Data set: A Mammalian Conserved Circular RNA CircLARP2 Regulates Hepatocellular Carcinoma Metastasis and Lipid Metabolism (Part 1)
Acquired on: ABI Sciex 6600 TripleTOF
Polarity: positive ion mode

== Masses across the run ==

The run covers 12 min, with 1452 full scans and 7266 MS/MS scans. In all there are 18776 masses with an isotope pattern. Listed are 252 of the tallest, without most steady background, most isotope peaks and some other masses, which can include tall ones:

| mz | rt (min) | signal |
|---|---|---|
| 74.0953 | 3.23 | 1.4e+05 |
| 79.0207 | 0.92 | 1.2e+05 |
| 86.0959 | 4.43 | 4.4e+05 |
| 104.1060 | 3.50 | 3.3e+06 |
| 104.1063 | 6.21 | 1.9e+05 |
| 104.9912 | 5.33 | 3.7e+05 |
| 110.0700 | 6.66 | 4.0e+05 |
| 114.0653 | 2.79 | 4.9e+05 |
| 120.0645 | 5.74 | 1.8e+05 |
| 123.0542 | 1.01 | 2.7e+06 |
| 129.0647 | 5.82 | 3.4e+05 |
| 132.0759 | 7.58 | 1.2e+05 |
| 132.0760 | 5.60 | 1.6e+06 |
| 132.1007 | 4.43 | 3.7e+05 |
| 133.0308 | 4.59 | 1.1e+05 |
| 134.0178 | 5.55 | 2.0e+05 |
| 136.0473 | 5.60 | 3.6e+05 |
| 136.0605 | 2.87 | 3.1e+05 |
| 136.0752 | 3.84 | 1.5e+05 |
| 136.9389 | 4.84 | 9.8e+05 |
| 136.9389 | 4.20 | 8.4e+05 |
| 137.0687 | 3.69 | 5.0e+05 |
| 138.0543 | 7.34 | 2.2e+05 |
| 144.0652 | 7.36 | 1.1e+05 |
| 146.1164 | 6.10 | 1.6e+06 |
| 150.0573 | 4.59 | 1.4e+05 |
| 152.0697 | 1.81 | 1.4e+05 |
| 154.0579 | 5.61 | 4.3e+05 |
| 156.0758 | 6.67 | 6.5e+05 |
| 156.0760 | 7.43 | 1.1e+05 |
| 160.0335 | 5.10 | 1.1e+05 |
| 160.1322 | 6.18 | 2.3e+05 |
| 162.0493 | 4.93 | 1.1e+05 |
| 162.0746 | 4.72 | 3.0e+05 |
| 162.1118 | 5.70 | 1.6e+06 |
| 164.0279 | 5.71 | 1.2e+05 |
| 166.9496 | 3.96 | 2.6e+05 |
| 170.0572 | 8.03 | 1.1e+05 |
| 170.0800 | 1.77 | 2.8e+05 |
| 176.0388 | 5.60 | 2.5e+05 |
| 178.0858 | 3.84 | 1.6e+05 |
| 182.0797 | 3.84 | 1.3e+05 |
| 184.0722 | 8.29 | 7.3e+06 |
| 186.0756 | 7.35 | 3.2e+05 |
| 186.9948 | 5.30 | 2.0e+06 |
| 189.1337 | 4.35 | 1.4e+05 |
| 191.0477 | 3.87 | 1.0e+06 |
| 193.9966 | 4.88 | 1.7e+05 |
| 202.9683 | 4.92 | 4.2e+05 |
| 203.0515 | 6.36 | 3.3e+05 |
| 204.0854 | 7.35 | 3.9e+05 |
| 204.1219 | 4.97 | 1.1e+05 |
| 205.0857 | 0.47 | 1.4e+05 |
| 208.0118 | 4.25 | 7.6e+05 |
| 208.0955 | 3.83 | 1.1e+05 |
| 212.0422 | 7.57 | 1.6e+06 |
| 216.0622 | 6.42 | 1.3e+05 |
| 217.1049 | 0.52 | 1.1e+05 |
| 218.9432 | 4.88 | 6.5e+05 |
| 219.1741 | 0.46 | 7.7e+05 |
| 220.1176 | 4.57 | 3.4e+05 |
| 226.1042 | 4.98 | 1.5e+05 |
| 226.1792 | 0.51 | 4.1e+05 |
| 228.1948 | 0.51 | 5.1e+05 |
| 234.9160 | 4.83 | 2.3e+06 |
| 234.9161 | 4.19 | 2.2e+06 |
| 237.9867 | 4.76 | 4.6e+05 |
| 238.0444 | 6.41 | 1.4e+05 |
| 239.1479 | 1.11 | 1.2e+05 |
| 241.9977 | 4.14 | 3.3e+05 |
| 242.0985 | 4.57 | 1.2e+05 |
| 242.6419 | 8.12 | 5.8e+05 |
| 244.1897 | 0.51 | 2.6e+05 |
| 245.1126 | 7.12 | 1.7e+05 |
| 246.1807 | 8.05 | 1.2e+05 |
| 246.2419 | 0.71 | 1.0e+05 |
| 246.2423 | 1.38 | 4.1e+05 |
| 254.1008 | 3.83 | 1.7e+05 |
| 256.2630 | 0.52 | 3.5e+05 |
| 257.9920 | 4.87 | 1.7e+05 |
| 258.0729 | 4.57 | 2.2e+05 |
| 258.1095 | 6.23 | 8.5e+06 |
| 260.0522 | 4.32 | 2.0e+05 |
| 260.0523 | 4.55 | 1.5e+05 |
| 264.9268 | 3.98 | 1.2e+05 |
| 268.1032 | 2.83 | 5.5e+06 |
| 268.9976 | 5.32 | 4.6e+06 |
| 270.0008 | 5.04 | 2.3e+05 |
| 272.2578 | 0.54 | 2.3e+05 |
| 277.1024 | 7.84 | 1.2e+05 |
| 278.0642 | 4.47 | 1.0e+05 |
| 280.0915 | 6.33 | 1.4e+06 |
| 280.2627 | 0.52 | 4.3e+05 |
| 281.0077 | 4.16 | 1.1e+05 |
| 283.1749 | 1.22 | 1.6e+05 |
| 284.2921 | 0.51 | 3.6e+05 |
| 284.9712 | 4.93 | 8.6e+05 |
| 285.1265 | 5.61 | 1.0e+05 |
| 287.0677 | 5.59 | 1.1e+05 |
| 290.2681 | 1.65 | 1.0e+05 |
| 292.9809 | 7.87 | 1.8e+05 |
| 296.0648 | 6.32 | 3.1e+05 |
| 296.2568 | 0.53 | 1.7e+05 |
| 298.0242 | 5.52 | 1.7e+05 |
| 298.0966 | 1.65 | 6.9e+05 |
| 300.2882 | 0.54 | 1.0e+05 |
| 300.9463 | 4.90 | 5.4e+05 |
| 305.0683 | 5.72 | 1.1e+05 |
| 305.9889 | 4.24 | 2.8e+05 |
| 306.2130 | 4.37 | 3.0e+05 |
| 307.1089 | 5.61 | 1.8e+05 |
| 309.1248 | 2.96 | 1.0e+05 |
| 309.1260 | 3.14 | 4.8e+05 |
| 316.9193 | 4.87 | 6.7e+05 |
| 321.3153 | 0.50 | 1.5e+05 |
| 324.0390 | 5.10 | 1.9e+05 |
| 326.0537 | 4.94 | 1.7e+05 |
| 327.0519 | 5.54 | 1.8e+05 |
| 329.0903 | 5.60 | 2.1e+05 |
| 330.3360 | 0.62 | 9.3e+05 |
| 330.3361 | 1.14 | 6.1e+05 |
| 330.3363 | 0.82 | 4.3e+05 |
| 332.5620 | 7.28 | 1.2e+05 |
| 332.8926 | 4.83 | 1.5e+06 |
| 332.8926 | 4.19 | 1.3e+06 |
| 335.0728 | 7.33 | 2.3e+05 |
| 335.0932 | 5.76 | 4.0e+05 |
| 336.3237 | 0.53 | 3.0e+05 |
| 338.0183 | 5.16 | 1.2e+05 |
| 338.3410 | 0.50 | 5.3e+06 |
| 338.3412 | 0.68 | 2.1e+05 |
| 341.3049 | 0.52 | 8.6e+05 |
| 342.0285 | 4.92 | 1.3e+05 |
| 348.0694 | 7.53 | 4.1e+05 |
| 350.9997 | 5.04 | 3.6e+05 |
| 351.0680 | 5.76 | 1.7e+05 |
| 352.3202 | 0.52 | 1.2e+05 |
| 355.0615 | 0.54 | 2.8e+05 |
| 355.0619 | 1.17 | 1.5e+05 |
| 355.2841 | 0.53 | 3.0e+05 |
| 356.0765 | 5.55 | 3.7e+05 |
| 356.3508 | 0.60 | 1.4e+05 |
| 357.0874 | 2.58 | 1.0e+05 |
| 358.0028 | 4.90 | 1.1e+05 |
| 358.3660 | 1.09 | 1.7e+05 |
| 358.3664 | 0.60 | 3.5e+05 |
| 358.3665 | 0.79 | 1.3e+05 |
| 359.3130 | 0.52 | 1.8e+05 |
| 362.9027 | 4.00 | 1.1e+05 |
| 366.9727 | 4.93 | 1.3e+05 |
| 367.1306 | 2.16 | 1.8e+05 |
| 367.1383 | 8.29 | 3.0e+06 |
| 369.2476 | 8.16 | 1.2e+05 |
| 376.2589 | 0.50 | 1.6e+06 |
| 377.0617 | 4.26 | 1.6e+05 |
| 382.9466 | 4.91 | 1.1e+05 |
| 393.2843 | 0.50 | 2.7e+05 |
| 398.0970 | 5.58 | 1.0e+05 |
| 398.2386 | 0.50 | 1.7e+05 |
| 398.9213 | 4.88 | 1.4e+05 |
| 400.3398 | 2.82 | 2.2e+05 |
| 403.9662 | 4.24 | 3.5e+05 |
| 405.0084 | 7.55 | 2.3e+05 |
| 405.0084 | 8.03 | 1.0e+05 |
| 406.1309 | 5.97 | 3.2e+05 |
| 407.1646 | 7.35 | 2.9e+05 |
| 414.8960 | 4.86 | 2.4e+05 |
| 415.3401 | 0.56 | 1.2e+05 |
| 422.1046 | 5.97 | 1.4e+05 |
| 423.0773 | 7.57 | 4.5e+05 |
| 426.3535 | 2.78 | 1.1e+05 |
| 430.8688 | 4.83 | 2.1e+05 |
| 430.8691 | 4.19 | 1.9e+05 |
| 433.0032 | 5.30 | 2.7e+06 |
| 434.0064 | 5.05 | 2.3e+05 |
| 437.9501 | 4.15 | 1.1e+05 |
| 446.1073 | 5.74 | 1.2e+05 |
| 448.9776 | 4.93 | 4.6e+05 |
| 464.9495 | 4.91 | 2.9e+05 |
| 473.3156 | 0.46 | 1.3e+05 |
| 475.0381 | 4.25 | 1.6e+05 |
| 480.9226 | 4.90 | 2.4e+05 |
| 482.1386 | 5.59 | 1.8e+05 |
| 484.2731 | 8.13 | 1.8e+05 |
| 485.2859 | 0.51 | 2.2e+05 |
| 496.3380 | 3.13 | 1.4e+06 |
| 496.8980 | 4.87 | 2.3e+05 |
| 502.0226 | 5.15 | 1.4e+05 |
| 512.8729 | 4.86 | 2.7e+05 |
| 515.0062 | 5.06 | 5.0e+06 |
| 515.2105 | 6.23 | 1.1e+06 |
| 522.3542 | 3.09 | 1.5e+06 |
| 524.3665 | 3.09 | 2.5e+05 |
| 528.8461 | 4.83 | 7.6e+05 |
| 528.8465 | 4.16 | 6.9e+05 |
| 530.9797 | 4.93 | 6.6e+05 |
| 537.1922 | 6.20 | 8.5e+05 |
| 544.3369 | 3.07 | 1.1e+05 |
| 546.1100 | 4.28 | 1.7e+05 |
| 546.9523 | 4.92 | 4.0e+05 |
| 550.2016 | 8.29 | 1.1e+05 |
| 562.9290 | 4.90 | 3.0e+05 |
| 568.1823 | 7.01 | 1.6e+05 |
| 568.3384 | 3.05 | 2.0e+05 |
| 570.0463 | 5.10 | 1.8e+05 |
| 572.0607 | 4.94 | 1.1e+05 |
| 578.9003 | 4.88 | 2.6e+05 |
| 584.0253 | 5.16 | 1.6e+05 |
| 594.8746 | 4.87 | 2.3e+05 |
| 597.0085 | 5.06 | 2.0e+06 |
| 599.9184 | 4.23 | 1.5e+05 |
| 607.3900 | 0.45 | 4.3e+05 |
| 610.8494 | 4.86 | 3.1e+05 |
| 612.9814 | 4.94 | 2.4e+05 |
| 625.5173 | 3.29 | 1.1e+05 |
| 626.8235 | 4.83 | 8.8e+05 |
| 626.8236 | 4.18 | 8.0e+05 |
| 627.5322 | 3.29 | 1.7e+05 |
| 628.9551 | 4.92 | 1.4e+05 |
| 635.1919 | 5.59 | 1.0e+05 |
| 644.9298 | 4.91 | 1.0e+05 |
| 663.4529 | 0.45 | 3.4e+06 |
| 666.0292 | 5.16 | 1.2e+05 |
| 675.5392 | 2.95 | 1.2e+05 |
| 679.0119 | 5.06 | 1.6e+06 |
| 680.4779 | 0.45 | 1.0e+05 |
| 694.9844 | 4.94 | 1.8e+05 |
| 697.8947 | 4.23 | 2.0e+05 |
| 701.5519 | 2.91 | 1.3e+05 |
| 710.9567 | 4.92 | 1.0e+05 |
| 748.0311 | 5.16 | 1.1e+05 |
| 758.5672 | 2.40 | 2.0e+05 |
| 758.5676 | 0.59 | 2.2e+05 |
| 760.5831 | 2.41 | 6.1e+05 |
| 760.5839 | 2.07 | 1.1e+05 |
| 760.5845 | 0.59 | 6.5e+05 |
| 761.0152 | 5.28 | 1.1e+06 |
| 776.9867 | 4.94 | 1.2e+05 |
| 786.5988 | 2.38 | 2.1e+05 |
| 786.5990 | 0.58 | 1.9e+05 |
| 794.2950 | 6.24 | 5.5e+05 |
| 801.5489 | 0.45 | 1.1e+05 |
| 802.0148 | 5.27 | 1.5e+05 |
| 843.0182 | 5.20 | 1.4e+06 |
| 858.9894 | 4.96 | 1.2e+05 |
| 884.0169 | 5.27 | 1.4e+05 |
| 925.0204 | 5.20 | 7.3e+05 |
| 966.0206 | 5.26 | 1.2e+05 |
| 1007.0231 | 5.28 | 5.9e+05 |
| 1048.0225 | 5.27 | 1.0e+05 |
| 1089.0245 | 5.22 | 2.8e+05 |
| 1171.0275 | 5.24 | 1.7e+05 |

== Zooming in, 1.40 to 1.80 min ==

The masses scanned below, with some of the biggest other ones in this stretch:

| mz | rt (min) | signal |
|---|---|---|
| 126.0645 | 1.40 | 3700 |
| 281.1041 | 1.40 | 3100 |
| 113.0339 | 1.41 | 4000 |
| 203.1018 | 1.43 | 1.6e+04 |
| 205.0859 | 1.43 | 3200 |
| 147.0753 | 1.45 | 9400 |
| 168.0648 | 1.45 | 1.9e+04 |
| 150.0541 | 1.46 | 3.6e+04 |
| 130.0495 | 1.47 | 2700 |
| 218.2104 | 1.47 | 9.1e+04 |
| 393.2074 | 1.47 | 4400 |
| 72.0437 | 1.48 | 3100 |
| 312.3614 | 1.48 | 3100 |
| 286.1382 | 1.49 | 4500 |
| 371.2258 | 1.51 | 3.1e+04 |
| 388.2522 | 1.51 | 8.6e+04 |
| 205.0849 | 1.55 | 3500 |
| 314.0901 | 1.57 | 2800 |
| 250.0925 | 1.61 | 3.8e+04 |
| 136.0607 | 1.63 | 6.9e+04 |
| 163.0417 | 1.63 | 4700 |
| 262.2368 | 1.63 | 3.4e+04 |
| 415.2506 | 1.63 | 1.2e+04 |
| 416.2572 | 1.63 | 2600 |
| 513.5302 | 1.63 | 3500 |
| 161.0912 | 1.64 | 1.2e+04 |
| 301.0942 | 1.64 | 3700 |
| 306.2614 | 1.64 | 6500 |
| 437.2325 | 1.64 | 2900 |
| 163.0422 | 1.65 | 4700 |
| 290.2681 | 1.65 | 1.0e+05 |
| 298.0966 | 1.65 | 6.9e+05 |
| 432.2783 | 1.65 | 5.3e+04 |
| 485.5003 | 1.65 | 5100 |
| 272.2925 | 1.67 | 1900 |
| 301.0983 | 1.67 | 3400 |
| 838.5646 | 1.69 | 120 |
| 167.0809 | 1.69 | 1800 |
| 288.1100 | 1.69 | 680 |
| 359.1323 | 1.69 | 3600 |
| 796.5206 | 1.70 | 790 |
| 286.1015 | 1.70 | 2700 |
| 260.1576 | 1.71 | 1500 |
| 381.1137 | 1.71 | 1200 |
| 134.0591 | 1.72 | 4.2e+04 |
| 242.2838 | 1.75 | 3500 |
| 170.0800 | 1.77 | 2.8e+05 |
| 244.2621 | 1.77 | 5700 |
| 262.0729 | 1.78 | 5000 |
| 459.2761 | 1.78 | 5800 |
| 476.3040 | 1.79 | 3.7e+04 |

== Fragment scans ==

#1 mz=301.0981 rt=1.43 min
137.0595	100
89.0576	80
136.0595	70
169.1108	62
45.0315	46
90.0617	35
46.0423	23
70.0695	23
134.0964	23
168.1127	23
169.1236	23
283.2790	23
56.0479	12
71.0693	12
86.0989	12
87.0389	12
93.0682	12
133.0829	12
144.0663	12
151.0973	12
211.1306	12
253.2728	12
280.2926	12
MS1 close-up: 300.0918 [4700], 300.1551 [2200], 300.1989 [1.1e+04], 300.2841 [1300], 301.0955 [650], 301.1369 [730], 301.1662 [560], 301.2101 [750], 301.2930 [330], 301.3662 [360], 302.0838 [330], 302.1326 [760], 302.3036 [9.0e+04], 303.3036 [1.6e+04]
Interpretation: By mass alone: 169.1236 C10H17O2+, 134.0964 C9H12N+, 56.0479 C3H6N+. The spectrum may be mixed.

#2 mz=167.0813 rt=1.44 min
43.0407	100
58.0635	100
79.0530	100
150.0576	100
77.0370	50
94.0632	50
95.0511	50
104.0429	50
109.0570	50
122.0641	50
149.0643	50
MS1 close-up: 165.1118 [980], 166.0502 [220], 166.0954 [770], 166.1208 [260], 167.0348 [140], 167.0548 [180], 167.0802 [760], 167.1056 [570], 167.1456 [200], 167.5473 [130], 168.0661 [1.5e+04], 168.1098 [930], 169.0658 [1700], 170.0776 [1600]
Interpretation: Tentative composition C8H11N2O2+. This scan alone may not settle the call. The spectrum may be mixed.

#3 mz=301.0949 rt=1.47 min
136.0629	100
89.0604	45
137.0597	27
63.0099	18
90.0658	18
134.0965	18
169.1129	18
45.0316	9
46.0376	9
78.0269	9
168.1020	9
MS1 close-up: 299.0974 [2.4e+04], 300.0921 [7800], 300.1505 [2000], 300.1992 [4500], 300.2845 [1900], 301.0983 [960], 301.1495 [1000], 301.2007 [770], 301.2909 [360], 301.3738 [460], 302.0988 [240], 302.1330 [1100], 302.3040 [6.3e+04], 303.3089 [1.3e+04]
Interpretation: By mass alone: 134.0965 C9H12N+, 89.0604 C4H9O2+.

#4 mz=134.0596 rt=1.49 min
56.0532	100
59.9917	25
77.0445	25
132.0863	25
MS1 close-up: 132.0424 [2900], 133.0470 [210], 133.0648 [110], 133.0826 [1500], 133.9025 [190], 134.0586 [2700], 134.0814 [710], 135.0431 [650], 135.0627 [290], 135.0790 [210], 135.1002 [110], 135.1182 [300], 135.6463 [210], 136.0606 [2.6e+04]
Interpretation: The ion is C8H8NO+. This scan alone may not settle the call. Much of the strong signal is not assigned to this ion.

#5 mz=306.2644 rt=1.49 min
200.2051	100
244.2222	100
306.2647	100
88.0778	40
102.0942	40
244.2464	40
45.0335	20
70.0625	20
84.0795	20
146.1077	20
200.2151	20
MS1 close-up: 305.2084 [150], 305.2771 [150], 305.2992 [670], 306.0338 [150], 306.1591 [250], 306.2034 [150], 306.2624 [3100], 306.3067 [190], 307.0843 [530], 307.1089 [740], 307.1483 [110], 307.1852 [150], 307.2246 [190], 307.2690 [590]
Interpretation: By mass alone: 84.0795 C5H10N+, 45.0335 C2H5O+.

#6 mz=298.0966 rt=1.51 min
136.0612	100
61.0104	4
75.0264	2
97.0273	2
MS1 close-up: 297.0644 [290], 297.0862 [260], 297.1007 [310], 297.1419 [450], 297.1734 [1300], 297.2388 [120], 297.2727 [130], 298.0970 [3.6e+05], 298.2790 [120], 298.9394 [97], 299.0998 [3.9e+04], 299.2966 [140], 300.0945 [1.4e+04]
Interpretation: Likely 5'-methylthioadenosine, CSCC1OC(n2cnc3c(N)ncnc32)C(O)C1O (C11H15N5O3S, [M+H]+). Class: 5'-deoxyribonucleosides.
Assigned peaks: 136.0612 C5H6N5+ protonated adenine; 61.0104 C2H5S+
Structure candidates for C11H15N5O3S [M+H]+, most likely first: 5'-methylthioadenosine, CSCC1OC(n2cnc3c(N)ncnc32)C(O)C1O (79%); other (21%)

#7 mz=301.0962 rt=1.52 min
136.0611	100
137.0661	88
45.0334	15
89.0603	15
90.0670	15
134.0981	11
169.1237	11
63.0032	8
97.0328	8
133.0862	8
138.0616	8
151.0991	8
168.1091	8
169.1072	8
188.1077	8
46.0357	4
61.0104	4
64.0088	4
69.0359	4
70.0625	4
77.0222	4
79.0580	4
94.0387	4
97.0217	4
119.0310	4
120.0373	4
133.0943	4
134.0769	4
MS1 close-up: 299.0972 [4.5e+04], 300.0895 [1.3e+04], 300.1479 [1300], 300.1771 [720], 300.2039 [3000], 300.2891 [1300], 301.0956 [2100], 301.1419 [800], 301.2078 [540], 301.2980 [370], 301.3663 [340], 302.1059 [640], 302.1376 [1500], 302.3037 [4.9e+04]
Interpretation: By mass alone: 169.1237 C10H17O2+, 89.0603 C4H9O2+, 45.0334 C2H5O+. The spectrum may be mixed.

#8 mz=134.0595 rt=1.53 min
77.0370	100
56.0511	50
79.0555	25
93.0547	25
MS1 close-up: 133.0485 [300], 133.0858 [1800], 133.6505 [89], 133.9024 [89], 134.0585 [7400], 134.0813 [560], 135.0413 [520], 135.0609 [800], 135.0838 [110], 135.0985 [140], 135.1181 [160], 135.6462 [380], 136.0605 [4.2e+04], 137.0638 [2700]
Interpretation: The ion is C8H8NO+. This scan alone may not settle the call.
Assigned peaks: 79.0555 C6H7+ (loss of C2HNO); 77.0370 C6H5+ (loss of C2H3NO)

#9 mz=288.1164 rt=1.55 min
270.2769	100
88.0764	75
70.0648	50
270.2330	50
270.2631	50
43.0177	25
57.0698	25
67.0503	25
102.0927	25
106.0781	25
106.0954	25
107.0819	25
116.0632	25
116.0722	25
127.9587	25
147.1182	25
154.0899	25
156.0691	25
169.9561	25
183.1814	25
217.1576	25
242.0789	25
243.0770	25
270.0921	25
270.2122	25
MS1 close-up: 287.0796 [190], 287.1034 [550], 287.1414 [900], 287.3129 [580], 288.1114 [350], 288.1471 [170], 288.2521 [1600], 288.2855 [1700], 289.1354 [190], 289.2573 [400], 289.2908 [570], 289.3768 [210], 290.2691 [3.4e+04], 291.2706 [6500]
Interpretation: By mass alone: 102.0927 C5H12NO+, 88.0764 C4H10NO+, 70.0648 C4H8N+, 57.0698 C4H9+, 43.0177 C2H3O+.

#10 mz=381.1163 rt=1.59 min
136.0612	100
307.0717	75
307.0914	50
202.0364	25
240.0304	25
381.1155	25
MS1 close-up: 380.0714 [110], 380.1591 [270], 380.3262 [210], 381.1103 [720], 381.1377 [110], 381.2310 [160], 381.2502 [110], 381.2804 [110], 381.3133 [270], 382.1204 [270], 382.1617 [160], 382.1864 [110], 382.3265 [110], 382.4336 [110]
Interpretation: Tentative composition C17H18N4NaO5+. This ion alone may not settle the call.
Assigned peaks: 381.1155 precursor; 307.0717 C17H11N2O4+; 136.0612 C4H10NO4+

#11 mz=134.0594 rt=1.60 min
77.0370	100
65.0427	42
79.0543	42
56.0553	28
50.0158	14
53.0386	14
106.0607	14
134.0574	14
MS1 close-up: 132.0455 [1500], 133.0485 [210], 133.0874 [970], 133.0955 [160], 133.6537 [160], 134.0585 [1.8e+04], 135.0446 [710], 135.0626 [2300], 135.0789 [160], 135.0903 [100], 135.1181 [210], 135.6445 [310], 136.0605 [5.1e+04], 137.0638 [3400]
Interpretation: Tentative composition C8H8NO+. This scan alone may not settle the call.
Assigned peaks: 79.0543 C6H7+ (loss of C2HNO); 77.0370 C6H5+ (loss of C2H3NO); 53.0386 C4H5+ (loss of C4H3NO)

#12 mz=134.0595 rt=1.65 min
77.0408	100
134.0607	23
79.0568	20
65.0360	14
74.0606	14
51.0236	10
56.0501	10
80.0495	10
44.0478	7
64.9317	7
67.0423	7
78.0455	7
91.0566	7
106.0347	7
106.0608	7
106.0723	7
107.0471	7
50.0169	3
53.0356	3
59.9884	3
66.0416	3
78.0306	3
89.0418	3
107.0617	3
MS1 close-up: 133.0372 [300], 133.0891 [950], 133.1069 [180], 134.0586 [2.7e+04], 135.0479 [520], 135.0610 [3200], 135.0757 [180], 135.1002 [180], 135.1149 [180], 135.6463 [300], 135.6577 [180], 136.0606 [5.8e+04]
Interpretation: Tentative composition C8H8NO+. This scan alone may not settle the call. Much of the strong signal is not assigned to this ion.

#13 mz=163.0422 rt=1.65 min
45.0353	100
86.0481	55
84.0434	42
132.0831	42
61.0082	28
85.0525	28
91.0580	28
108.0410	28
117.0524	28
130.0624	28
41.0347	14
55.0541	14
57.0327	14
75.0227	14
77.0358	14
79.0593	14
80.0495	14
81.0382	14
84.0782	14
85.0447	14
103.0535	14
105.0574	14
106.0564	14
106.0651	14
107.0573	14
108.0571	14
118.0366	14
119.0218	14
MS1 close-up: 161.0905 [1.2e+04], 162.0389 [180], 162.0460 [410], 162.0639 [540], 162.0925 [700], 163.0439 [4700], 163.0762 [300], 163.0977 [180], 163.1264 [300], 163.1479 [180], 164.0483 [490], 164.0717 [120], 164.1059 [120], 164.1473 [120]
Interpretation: The ion is C6H11O3S+. This ion alone may not settle the call. Much of the strong signal is not assigned to this ion.

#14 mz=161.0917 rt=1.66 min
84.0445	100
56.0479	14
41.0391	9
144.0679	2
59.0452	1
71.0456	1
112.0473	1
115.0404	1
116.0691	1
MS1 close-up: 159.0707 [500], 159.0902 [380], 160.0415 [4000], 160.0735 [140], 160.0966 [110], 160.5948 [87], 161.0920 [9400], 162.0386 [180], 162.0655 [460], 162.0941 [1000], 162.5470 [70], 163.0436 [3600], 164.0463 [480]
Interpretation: Likely formula C6H12N2O3 ([M+H]+, ion C6H13N2O3+).
Assigned peaks: 84.0445 C4H6NO+ (loss of C2H7NO2); 56.0479 C3H6N+; 41.0391 C3H5+
Structure candidates for C6H12N2O3 [M+H]+, most likely first: Methyl 2,5-diamino-5-oxopentanoate, COC(=O)C(N)CCC(N)=O (12%); other (88%)

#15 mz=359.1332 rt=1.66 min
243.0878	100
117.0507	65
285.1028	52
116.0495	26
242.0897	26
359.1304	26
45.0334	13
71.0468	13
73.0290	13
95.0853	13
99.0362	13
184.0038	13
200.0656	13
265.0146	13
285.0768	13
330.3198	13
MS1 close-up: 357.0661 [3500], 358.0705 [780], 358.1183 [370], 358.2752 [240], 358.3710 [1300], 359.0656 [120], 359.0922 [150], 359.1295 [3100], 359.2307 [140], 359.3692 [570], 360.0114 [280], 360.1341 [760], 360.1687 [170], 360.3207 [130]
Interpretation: Tentative composition C17H19N4O5+. This scan alone may not settle the call.
Assigned peaks: 359.1304 precursor; 243.0878 C12H11N4O2+; 200.0656 C7H10N3O4+; 116.0495 C8H6N+; 95.0853 C7H11+; 73.0290 C3H5O2+; 45.0334 C2H5O+
Structure candidates, most likely first: CC(=O)C(O)C(O)Cn1c2nc(=O)[nH]c(=O)c-2nc2cc(C)c(C)cc21 as [M+H]+ (10%); Cc1cc2nc3c(=O)[nH]c(=O)nc-3n(CC3OCC(O)C3O)c2cc1C as [M+H]+ (10%); Riboflavin, Cc1cc2nc3c(=O)[nH]c(=O)nc-3n(CC(O)C(O)C(O)CO)c2cc1C as [M+H-H2O]+ (3%); other (77%)

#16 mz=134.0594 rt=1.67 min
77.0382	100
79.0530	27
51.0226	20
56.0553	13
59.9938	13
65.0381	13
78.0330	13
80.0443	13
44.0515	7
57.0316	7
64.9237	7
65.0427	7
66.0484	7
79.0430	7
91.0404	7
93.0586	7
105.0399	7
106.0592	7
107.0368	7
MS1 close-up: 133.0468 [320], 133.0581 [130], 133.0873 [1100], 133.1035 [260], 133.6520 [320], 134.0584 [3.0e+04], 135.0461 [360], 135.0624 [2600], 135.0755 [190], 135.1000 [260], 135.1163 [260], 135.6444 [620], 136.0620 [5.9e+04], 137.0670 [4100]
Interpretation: Likely formula C8H7NO ([M+H]+, ion C8H8NO+). This scan alone may not settle the call.
Assigned peaks: 79.0530 C6H7+ (loss of C2HNO); 78.0330 C5H4N+ (loss of C3H4O); 77.0382 C6H5+ (loss of C2H3NO); 65.0381 C5H5+ (loss of C3H3NO); 51.0226 C4H3+ (loss of C4H5NO)
Structure candidates for C8H7NO [M+H]+, most likely first: Isoindolin-1-one, OC1=NCc2ccccc21 (26%); 2H-1,2-benzoxazine, C1=Cc2ccccc2ON1 (8%); other (66%)

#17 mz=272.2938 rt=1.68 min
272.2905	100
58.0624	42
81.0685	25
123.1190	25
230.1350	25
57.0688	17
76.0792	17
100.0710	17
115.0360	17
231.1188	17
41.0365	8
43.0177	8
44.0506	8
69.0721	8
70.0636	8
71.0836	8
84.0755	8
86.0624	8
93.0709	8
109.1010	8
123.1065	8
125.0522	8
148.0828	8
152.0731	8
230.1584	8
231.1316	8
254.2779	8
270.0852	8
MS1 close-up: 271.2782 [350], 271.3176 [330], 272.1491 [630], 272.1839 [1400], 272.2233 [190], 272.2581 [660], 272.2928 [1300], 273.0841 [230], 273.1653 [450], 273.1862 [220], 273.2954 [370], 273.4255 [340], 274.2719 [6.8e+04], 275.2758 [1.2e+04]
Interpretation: By mass alone: 70.0636 C4H8N+, 57.0688 C4H9+, 44.0506 C2H6N+, 43.0177 C2H3O+. The spectrum may be mixed.

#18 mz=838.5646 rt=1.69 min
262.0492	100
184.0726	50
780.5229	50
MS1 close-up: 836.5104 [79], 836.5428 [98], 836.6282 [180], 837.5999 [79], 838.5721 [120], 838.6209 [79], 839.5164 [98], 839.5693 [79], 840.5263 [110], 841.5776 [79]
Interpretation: Tentative composition C45H86KNO8P+. This ion alone may not settle the call. The spectrum may be mixed.
Assigned peaks: 780.5229 C42H80KNO7P+ (loss of C3H6O)

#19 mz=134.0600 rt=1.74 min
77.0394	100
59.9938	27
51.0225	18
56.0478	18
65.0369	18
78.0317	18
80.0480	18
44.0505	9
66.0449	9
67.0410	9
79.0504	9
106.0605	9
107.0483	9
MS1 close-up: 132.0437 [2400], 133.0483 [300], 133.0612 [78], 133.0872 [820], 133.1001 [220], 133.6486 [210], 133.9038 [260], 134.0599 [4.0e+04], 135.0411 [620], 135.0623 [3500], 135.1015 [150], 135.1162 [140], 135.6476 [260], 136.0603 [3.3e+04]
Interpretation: The ion is C8H8NO+. Possibly formed in the source.
Assigned peaks: 107.0483 C7H7O+ (loss of HCN); 80.0480 C5H6N+ (loss of C3H2O); 77.0394 C6H5+ (loss of C2H3NO); 51.0225 C4H3+ (loss of C4H5NO)

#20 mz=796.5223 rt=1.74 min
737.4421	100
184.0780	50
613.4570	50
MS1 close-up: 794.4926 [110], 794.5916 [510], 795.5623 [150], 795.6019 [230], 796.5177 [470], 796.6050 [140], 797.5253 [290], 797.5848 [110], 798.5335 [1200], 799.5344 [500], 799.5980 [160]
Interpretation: Tentative composition C45H76NNaO7P+. This ion alone may not settle the call.

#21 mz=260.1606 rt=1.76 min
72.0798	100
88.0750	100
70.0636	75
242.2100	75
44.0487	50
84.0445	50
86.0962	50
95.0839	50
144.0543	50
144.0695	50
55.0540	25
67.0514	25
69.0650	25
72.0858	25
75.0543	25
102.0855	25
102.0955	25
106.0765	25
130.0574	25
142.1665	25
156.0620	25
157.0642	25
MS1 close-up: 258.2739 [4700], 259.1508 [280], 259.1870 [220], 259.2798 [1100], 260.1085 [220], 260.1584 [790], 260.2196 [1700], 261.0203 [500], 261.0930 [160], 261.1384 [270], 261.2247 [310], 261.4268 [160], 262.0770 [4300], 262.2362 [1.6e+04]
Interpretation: By mass alone: 88.0750 C4H10NO+, 86.0962 C5H12N+, 84.0445 C4H6NO+, 75.0543 C2H7N2O+, 72.0798 C4H10N+, 70.0636 C4H8N+, 55.0540 C4H7+, 44.0487 C2H6N+. The spectrum may be mixed.

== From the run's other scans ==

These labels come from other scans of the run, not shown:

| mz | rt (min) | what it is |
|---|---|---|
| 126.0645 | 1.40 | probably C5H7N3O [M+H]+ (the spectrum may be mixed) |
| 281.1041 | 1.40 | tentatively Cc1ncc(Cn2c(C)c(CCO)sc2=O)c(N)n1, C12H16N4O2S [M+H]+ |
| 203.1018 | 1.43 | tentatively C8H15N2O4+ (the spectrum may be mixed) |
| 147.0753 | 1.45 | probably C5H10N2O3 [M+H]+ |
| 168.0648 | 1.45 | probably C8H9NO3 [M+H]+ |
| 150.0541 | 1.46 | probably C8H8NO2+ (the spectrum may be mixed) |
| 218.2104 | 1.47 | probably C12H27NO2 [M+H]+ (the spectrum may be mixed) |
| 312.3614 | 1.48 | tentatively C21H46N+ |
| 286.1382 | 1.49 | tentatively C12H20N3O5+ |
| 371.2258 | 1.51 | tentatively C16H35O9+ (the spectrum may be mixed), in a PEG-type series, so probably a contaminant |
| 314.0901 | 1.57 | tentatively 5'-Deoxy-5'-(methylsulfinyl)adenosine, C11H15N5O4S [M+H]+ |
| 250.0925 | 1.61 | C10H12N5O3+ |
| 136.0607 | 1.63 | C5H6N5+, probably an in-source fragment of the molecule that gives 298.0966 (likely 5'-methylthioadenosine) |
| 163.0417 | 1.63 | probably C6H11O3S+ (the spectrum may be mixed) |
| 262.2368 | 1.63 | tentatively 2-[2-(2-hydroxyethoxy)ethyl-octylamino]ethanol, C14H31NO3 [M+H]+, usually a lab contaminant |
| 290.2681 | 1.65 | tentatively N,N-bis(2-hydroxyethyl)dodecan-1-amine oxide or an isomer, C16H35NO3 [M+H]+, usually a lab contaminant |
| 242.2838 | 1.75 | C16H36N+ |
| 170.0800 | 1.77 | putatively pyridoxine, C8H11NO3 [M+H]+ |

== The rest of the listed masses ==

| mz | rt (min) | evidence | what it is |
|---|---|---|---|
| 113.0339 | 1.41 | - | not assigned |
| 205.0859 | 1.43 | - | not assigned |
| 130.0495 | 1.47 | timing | probably [M+H-NH3]+ of the molecule that gives 147.0753 (C5H10N2O3) |
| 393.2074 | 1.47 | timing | probably [M+Na]+ of the molecule that gives 371.2258 (tentatively C16H34O9), in a PEG-type series, so probably a contaminant |
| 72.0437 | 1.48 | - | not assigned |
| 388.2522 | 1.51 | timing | probably [M+NH4]+ of the molecule that gives 371.2258 (tentatively C16H34O9), in a PEG-type series, so probably a contaminant |
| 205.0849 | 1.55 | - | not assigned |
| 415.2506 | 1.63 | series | probably a PEG-type polymer or detergent, in a series with steps of C2H4O |
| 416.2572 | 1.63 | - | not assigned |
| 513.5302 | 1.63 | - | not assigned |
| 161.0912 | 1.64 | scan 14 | probably C6H12N2O3 [M+H]+ |
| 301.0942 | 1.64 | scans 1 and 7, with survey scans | probably an isotope peak of 298.0966 |
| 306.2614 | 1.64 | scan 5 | not assigned |
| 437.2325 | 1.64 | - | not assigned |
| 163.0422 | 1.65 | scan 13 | probably C6H11O3S+ (the spectrum may be mixed) |
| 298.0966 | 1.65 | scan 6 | likely 5'-methylthioadenosine, C11H15N5O3S [M+H]+ |
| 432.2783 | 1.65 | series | probably a PEG-type polymer or detergent, in a series with steps of C2H4O |
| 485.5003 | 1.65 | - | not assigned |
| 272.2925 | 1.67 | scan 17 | not assigned |
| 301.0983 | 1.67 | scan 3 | not assigned |
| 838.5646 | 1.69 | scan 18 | tentatively C45H86KNO8P+ (the spectrum may be mixed) |
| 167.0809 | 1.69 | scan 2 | tentatively C8H11N2O2+ (the spectrum may be mixed) |
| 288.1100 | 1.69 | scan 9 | not assigned |
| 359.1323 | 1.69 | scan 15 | tentatively C17H19N4O5+ |
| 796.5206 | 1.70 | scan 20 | tentatively C45H76NNaO7P+ |
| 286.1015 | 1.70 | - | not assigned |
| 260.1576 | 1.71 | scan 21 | not assigned |
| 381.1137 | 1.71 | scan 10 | tentatively C17H18N4NaO5+ |
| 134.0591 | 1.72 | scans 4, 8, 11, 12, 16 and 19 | probably C8H7NO [M+H]+ |
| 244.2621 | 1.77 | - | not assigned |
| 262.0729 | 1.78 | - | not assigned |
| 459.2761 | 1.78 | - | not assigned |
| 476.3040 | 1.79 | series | probably a PEG-type polymer or detergent, in a series with steps of C2H4O |

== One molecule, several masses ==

- At 1.45 min, 2 masses probably come from one molecule, C5H10N2O3: 147.0753 [M+H]+ and 130.0495 [M+H-NH3]+.
- At 1.51 min, 3 masses probably come from one molecule, C16H34O9, in a PEG-type series, so probably a contaminant: 371.2258 [M+H]+, 393.2074 [M+Na]+ and 388.2522 [M+NH4]+.
- At 1.65 min, 2 masses probably come from one molecule, likely 5'-methylthioadenosine (C11H15N5O3S): 298.0966 [M+H]+ and 136.0607 fragment.